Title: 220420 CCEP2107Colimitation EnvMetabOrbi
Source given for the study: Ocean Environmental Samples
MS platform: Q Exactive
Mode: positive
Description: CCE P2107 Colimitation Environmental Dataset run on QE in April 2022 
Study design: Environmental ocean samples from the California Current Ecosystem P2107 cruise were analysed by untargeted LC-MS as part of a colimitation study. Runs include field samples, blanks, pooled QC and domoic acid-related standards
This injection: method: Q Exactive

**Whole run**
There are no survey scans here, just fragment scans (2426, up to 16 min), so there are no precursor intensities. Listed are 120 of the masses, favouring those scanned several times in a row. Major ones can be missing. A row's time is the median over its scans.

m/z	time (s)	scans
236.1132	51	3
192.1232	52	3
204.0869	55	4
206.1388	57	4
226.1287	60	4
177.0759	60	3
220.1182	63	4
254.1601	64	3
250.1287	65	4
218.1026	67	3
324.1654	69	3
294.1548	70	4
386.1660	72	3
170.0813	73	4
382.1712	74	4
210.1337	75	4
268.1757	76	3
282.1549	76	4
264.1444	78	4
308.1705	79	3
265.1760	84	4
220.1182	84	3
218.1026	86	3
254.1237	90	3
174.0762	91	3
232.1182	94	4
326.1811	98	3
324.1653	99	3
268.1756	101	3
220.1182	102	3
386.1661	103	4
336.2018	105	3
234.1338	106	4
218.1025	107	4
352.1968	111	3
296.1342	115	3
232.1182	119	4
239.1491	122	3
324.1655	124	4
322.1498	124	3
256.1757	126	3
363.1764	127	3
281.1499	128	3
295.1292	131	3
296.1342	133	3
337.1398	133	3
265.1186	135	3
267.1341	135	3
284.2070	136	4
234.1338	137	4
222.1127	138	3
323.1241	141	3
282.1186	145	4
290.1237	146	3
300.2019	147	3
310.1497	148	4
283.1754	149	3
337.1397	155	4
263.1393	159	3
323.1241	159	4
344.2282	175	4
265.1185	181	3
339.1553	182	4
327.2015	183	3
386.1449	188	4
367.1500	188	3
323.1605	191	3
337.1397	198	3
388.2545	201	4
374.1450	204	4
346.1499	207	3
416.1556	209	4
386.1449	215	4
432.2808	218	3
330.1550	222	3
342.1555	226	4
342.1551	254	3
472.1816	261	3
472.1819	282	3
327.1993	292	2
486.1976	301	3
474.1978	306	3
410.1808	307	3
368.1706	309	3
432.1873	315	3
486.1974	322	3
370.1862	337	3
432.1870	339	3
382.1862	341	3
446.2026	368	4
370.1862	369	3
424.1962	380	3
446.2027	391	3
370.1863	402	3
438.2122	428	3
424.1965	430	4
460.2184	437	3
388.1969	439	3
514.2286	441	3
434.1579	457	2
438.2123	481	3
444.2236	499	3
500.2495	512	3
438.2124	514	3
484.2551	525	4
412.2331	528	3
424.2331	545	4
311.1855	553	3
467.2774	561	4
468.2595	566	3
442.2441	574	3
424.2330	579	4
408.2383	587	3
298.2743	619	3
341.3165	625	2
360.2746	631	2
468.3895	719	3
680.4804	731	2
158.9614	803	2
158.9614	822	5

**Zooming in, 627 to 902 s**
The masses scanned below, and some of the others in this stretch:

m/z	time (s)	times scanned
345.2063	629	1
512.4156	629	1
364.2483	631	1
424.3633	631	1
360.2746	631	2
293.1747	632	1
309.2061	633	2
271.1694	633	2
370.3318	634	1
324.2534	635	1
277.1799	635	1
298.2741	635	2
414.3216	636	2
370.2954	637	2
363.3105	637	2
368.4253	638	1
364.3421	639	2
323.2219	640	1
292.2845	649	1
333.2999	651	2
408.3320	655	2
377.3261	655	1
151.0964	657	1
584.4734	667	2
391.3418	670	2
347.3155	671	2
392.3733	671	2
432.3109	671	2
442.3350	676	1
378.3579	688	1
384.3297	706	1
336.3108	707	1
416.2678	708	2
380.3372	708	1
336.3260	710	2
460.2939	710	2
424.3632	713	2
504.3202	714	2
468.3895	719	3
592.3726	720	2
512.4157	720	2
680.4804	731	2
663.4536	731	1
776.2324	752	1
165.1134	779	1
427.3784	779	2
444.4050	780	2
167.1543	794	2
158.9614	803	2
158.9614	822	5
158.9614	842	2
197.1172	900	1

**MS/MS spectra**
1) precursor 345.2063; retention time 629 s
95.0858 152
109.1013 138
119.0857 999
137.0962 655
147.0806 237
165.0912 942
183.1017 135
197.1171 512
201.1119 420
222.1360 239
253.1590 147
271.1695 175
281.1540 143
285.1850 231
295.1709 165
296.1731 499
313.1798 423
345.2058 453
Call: Ion formula C21H29O4+; adduct and structure open. Estimated probability 1.00.
Peak assignments:
m/z 345.2058 C21H29O4+ precursor
m/z 313.1798 C20H25O3+ (CH4O lost)
m/z 285.1850 C19H25O2+ (C2H4O2 lost)
m/z 281.1540 C19H21O2+
m/z 271.1695 C18H23O2+ (C3H6O2 lost)
m/z 253.1590 C18H21O+ (C3H8O3 lost)
m/z 201.1119 C10H17O4+
m/z 197.1171 C11H17O3+
m/z 183.1017 C10H15O3+
m/z 165.0912 C10H13O2+
m/z 147.0806 C10H11O+
m/z 137.0962 C9H13O+
m/z 119.0857 C9H11+
m/z 109.1013 C8H13+
m/z 95.0858 C7H11+

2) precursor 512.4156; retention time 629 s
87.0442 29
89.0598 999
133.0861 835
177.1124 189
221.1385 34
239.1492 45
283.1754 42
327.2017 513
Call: Ion C26H58NO8+, likely [M+NH4]+ of C26H54O8; structure open. Estimated probability 0.96.
Peak assignments:
m/z 327.2017 C14H31O8+
m/z 283.1754 C12H27O7+
m/z 239.1492 C10H23O6+
m/z 177.1124 C8H17O4+
m/z 133.0861 C6H13O3+
m/z 89.0598 C4H9O2+

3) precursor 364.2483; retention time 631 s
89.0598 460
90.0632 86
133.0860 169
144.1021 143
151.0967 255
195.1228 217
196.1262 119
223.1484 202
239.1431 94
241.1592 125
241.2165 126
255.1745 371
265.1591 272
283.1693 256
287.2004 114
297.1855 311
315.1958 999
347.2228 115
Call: Ion C21H34NO4+, likely [M+NH4]+ of C21H30O4; structure open. Estimated probability 0.99.
Peak assignments:
m/z 347.2228 C21H31O4+ (NH3 lost)
m/z 315.1958 C20H27O3+
m/z 297.1855 C20H25O2+
m/z 287.2004 C19H27O2+ (C2H7NO2 lost)
m/z 283.1693 C19H23O2+
m/z 265.1591 C19H21O+
m/z 255.1745 C18H23O+
m/z 241.2165 C15H29O2+
m/z 151.0967 C6H15O4+

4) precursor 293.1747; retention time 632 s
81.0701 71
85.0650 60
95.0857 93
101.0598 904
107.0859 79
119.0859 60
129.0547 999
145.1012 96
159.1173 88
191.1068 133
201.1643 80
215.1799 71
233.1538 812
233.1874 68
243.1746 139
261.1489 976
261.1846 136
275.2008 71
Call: Ion C17H25O4+, likely [M+H]+ of C17H24O4; structure open. Estimated probability 0.97.
Chance of each structure for C17H24O4 [M+H]+:
COC(=O)CCCC(=O)c1cc(C(C)C)c(OC)cc1C, p=11%
methyl 5-(4-ethoxy-2,3,6-trimethylphenyl)-5-oxopentanoate, CCOc1cc(C)c(C(=O)CCCC(=O)OC)c(C)c1C, p=6%
other, p=83%
Peak assignments:
m/z 261.1489 C16H21O3+ (CH4O lost)
m/z 233.1538 C15H21O2+ (C2H4O2 lost)
m/z 215.1799 C16H23+ (CH2O4 lost)
m/z 201.1643 C15H21+ (C2H4O4 lost)
m/z 191.1068 C12H15O2+
m/z 159.1173 C12H15+
m/z 145.1012 C11H13+
m/z 129.0547 C6H9O3+
m/z 119.0859 C9H11+
m/z 107.0859 C8H11+
m/z 101.0598 C5H9O2+
m/z 95.0857 C7H11+
m/z 85.0650 C5H9O+
m/z 81.0701 C6H9+

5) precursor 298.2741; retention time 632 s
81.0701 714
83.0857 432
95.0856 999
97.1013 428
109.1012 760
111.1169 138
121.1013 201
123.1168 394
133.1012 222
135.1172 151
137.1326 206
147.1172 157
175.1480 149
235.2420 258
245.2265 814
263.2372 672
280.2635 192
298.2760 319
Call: Ion formula C18H36NO2+; adduct and structure open. Estimated probability 1.00.
Peak assignments:
m/z 298.2760 C18H36NO2+ precursor
m/z 280.2635 C18H34NO+ (H2O lost)
m/z 263.2372 C18H31O+ (H2O + NH3 lost)
m/z 245.2265 C18H29+ (2 H2O + NH3 lost)
m/z 235.2420 C17H31+ (CH5NO2 lost)
m/z 147.1172 C11H15+
m/z 137.1326 C10H17+
m/z 135.1172 C10H15+
m/z 133.1012 C10H13+
m/z 123.1168 C9H15+
m/z 121.1013 C9H13+
m/z 111.1169 C8H15+
m/z 109.1012 C8H13+
m/z 97.1013 C7H13+
m/z 95.0856 C7H11+
m/z 83.0857 C6H11+
m/z 81.0701 C6H9+

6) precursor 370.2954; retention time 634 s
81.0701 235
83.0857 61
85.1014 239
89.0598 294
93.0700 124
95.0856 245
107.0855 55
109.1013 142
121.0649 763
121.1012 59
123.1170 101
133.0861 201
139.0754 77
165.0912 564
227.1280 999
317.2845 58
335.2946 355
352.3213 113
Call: Ion C21H40NO4+, likely [M+NH4]+ of C21H36O4; structure open. Estimated probability 0.94.
Chance of each structure for C21H36O4 [M+NH4]+:
CCCCCCC(C)(C)c1ccc(OCCOCCOCCO)cc1, p=29%
other, p=71%
Peak assignments:
m/z 227.1280 C12H19O4+
m/z 165.0912 C10H13O2+
m/z 139.0754 C8H11O2+
m/z 123.1170 C9H15+
m/z 121.1012 C9H13+
m/z 121.0649 C8H9O+
m/z 109.1013 C8H13+
m/z 107.0855 C8H11+
m/z 95.0856 C7H11+
m/z 93.0700 C7H9+
m/z 85.1014 C6H13+
m/z 83.0857 C6H11+
m/z 81.0701 C6H9+

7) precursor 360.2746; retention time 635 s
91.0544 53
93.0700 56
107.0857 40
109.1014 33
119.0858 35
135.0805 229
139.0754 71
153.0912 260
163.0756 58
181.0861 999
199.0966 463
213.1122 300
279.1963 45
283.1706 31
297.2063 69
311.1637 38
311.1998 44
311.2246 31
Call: Ion C19H38NO5+, likely [M+NH4]+ of C19H34O5; structure open. Estimated probability 0.86.
Peak assignments:
m/z 297.2063 C17H29O4+
m/z 279.1963 C17H27O3+
m/z 181.0861 C10H13O3+
m/z 163.0756 C10H11O2+
m/z 153.0912 C9H13O2+
m/z 139.0754 C8H11O2+
m/z 135.0805 C9H11O+
m/z 107.0857 C8H11+
m/z 93.0700 C7H9+
m/z 91.0544 C7H7+

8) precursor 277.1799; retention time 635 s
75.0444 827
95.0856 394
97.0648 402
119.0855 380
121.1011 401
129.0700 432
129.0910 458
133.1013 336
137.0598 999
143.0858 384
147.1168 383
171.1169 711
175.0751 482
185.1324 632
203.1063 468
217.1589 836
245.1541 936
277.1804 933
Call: Ion formula C17H25O3+; adduct and structure open. Estimated probability 1.00.
Peak assignments:
m/z 277.1804 C17H25O3+ precursor
m/z 245.1541 C16H21O2+ (CH4O lost)
m/z 217.1589 C15H21O+ (C2H4O2 lost)
m/z 203.1063 C13H15O2+ (C4H10O lost)
m/z 185.1324 C14H17+ (C3H8O3 lost)
m/z 175.0751 C11H11O2+
m/z 171.1169 C13H15+
m/z 147.1168 C11H15+
m/z 143.0858 C11H11+
m/z 137.0598 C8H9O2+
m/z 133.1013 C10H13+
m/z 129.0910 C7H13O2+
m/z 129.0700 C10H9+
m/z 121.1011 C9H13+
m/z 119.0855 C9H11+
m/z 97.0648 C6H9O+
m/z 95.0856 C7H11+
m/z 75.0444 C3H7O2+

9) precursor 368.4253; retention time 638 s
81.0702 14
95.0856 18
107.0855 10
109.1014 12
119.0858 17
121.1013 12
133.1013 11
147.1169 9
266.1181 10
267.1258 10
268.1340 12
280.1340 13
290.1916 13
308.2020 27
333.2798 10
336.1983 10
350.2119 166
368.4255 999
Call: Best ion formula, uncertain: C25H54N+. The call may need more than this one scan.

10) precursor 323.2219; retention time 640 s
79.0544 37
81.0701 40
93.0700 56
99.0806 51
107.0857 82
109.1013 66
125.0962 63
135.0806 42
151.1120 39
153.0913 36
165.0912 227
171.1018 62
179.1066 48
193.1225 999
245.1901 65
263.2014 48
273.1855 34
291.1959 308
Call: Ion C19H31O4+, likely [M+H]+ of C19H30O4; structure open. Estimated probability 0.97.
Peak assignments:
m/z 291.1959 C18H27O3+ (CH4O lost)
m/z 263.2014 C17H27O2+ (C2H4O2 lost)
m/z 245.1901 C17H25O+ (C2H6O3 lost)
m/z 193.1225 C12H17O2+
m/z 179.1066 C11H15O2+
m/z 171.1018 C9H15O3+
m/z 165.0912 C10H13O2+
m/z 135.0806 C9H11O+
m/z 125.0962 C8H13O+
m/z 109.1013 C8H13+
m/z 107.0857 C8H11+
m/z 99.0806 C6H11O+
m/z 93.0700 C7H9+

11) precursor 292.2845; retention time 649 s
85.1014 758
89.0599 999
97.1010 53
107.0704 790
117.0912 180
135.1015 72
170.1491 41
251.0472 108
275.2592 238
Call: Tentatively 2-(2-dodecoxyethoxy)ethanol, CCCCCCCCCCCCOCCOCCO or a related isomer (C16H34O3, [M+NH4]+). Estimated probability 0.53.
Peak assignments:
m/z 275.2592 C16H35O3+ (NH3 lost)
m/z 135.1015 C6H15O3+
m/z 117.0912 C6H13O2+
m/z 107.0704 C4H11O3+
m/z 97.1010 C7H13+
m/z 85.1014 C6H13+

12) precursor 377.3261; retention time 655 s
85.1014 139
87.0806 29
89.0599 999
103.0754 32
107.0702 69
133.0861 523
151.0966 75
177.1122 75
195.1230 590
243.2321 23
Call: Ion C21H45O5+, likely [M+H]+ of C21H44O5; structure open. Estimated probability 0.98.
Chance of each structure for C21H44O5 [M+H]+:
2-[2-[2-(2-tridecoxyethoxy)ethoxy]ethoxy]ethanol, CCCCCCCCCCCCCOCCOCCOCCOCCO, p=43%
2-[2-[2-[2-(11-methyldodecoxy)ethoxy]ethoxy]ethoxy]ethanol, CC(C)CCCCCCCCCCOCCOCCOCCOCCO, p=5%
other, p=52%
Peak assignments:
m/z 195.1230 C8H19O5+
m/z 151.0966 C6H15O4+
m/z 107.0702 C4H11O3+
m/z 85.1014 C6H13+

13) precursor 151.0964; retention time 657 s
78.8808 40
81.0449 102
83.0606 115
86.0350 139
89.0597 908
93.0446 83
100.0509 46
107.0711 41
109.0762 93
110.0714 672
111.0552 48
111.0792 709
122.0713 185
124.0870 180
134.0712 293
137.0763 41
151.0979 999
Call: Ion formula C6H15O4+; adduct and structure open.

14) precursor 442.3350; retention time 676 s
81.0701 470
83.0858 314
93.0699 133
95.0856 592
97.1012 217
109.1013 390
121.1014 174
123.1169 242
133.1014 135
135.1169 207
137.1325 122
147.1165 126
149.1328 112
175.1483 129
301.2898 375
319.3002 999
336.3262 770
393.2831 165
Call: Candidate ion formulas, none certain: C25H48NO3S+, score 0.73. The first would be C25H47NO3S as [M+H]+. If C25H48NO3S+: assigned ions: 393.2831 C24H41O2S+, 336.3262 C22H42NO+, 319.3002 C22H39O+, 301.2898 C22H37+, 175.1483 C13H19+, 149.1328 C11H17+, 147.1165 C11H15+, 137.1325 C10H17+, 135.1169 C10H15+, 133.1014 C10H13+, 123.1169 C9H15+, 121.1014 C9H13+, 109.1013 C8H13+, 97.1012 C7H13+, 95.0856 C7H11+, 93.0699 C7H9+, 83.0858 C6H11+, 81.0701 C6H9+. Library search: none.

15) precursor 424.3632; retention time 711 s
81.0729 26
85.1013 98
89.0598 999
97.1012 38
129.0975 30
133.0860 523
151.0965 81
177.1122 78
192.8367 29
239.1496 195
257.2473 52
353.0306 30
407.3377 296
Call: [M+NH4]+ of C22H46O6: Laureth-5, CCCCCCCCCCCCOCCOCCOCCOCCOCCO, or an isomer much like it. Estimated probability 0.94. Likely class: Organooxygen compounds.
Chance of each structure for C22H46O6 [M+NH4]+:
Laureth-5, CCCCCCCCCCCCOCCOCCOCCOCCOCCO, p=41%
other, p=59%
Peak assignments:
m/z 407.3377 C22H47O6+ (NH3 lost)
m/z 239.1496 C10H23O6+
m/z 151.0965 C6H15O4+
m/z 85.1013 C6H13+

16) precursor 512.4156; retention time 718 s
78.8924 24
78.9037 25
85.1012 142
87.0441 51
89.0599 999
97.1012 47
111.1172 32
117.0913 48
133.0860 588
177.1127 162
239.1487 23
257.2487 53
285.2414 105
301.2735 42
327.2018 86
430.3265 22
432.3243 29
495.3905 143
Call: Ion formula C26H58NO8+; adduct and structure open. Estimated probability 0.99.
Peak assignments:
m/z 495.3905 C26H55O8+ (NH3 lost)
m/z 327.2018 C14H31O8+
m/z 257.2487 C16H33O2+
m/z 177.1127 C8H17O4+
m/z 133.0860 C6H13O3+
m/z 117.0913 C6H13O2+
m/z 97.1012 C7H13+
m/z 89.0599 C4H9O2+
m/z 87.0441 C4H7O2+
m/z 85.1012 C6H13+

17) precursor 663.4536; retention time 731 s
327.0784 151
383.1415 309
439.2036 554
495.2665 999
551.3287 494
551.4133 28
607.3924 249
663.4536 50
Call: Neutral formula C42H63O4P ([M+H]+); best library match Tris(2,4-di-tert-butylphenyl)phosphate, SMILES CC(C)(C)c1ccc(OP(=O)(Oc2ccc(C(C)(C)C)cc2C(C)(C)C)Oc2ccc(C(C)(C)C)cc2C(C)(C)C)c(C(C)(C)C)c1. Isomers are not excluded.
Peak assignments:
m/z 663.4536 C42H64O4P+ precursor
m/z 607.3924 C38H56O4P+ (C4H8 lost)
m/z 551.3287 C34H48O4P+
m/z 495.2665 C30H40O4P+
m/z 439.2036 C26H32O4P+
m/z 383.1415 C22H24O4P+

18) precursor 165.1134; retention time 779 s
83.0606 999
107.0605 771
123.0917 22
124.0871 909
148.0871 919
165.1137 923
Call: Ion formula C8H13N4+; adduct and structure open. Estimated probability 1.00.
Peak assignments:
m/z 165.1137 C8H13N4+ precursor
m/z 148.0871 C8H10N3+ (NH3 lost)
m/z 124.0871 C6H10N3+ (C2H3N lost)
m/z 107.0605 C6H7N2+ (C2H6N2 lost)
m/z 83.0606 C4H7N2+ (C4H6N2 lost)

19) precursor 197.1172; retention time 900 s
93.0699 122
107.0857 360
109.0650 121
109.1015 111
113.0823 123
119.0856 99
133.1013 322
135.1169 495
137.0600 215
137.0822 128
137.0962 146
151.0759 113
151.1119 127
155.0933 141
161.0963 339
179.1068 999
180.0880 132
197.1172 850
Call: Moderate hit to Loliolide, CC1(C)CC(O)CC2(C)OC(=O)C=C12; C11H16O3 as [M+H]+. The formula is firmer than the structure.
Peak assignments:
m/z 197.1172 C11H17O3+ precursor
m/z 179.1068 C11H15O2+ (H2O lost)
m/z 161.0963 C11H13O+ (2 H2O lost)
m/z 151.1119 C10H15O+ (CH2O2 lost)
m/z 151.0759 C9H11O2+ (C2H6O lost)
m/z 137.0962 C9H13O+ (C2H4O2 lost)
m/z 137.0600 C8H9O2+ (C3H8O lost)
m/z 135.1169 C10H15+ (CH2O3 lost)
m/z 133.1013 C10H13+ (CH2O2 + H2O lost)
m/z 119.0856 C9H11+ (C2H6O3 lost)
m/z 109.1015 C8H13+ (C3H4O3 lost)
m/z 109.0650 C7H9O+ (C4H8O2 lost)
m/z 107.0857 C8H11+ (C3H6O3 lost)
m/z 93.0699 C7H9+

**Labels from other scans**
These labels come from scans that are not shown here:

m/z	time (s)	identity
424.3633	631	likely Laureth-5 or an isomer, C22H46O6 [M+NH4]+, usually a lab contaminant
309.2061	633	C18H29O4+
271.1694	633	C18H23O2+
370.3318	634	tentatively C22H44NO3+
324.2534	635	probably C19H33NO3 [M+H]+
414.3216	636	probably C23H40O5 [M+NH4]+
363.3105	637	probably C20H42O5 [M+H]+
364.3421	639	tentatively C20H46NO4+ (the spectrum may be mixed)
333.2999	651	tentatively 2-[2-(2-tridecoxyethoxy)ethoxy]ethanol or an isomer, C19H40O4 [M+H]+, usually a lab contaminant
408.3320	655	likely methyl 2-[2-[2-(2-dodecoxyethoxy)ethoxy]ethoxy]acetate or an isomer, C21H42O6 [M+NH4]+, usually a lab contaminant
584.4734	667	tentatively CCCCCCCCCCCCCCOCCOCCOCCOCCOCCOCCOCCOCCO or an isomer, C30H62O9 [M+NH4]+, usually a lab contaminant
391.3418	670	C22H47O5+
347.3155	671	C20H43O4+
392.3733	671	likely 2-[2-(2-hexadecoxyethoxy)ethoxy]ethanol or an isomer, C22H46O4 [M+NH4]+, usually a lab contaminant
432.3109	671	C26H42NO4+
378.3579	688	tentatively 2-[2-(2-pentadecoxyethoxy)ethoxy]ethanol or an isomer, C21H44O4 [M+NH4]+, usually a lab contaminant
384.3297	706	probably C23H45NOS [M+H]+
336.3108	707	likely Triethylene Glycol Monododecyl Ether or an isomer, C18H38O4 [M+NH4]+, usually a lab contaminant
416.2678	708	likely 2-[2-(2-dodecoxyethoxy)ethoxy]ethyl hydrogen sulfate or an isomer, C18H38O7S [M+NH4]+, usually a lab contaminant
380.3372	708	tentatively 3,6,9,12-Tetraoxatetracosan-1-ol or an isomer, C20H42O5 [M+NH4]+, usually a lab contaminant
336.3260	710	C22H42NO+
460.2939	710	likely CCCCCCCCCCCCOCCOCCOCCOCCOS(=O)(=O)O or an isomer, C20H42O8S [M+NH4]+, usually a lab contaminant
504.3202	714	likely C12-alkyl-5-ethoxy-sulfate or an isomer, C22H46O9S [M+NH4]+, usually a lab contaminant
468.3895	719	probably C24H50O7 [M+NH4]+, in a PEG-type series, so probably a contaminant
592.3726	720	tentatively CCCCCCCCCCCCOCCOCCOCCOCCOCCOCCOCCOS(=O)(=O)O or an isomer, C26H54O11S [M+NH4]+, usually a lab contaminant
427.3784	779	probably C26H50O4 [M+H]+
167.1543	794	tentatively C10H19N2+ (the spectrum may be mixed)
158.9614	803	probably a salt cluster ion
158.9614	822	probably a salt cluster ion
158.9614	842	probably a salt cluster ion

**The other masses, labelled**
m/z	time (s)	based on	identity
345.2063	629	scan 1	C21H29O4+
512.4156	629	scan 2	probably C26H54O8 [M+NH4]+, in a PEG-type series, so probably a contaminant
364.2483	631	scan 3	probably C21H30O4 [M+NH4]+
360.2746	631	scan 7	probably C19H34O5 [M+NH4]+
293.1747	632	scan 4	probably C17H24O4 [M+H]+
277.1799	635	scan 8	C17H25O3+
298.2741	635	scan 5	C18H36NO2+
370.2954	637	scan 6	probably C21H36O4 [M+NH4]+
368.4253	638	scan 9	tentatively C25H54N+
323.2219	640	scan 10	probably C19H30O4 [M+H]+
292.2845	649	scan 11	tentatively 2-(2-dodecoxyethoxy)ethanol or an isomer, C16H34O3 [M+NH4]+, usually a lab contaminant
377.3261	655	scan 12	probably C21H44O5 [M+H]+
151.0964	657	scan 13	probably C6H15O4+
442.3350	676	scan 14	no label
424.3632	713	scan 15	Laureth-5 or an isomer, C22H46O6 [M+NH4]+, usually a lab contaminant
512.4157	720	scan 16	C26H58NO8+, in a PEG-type series, so probably a contaminant
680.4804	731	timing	probably [M+NH4]+ of the molecule that gives 663.4536 (putatively Tris(2,4-di-tert-butylphenyl)phosphate), usually a lab contaminant
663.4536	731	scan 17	putatively Tris(2,4-di-tert-butylphenyl)phosphate, C42H63O4P [M+H]+, usually a lab contaminant
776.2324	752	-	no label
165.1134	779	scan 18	C8H13N4+
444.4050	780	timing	probably [M+NH4]+ of the molecule that gives 427.3784 (C26H50O4)
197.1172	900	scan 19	tentatively Loliolide or an isomer, C11H16O3 [M+H]+

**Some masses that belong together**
- At 731 s, 2 masses probably come from one molecule, putatively Tris(2,4-di-tert-butylphenyl)phosphate (C42H63O4P), usually a lab contaminant: 663.4536 [M+H]+ and 680.4804 [M+NH4]+.
- At 779 s, 2 masses probably come from one molecule, C26H50O4: 427.3784 [M+H]+ and 444.4050 [M+NH4]+.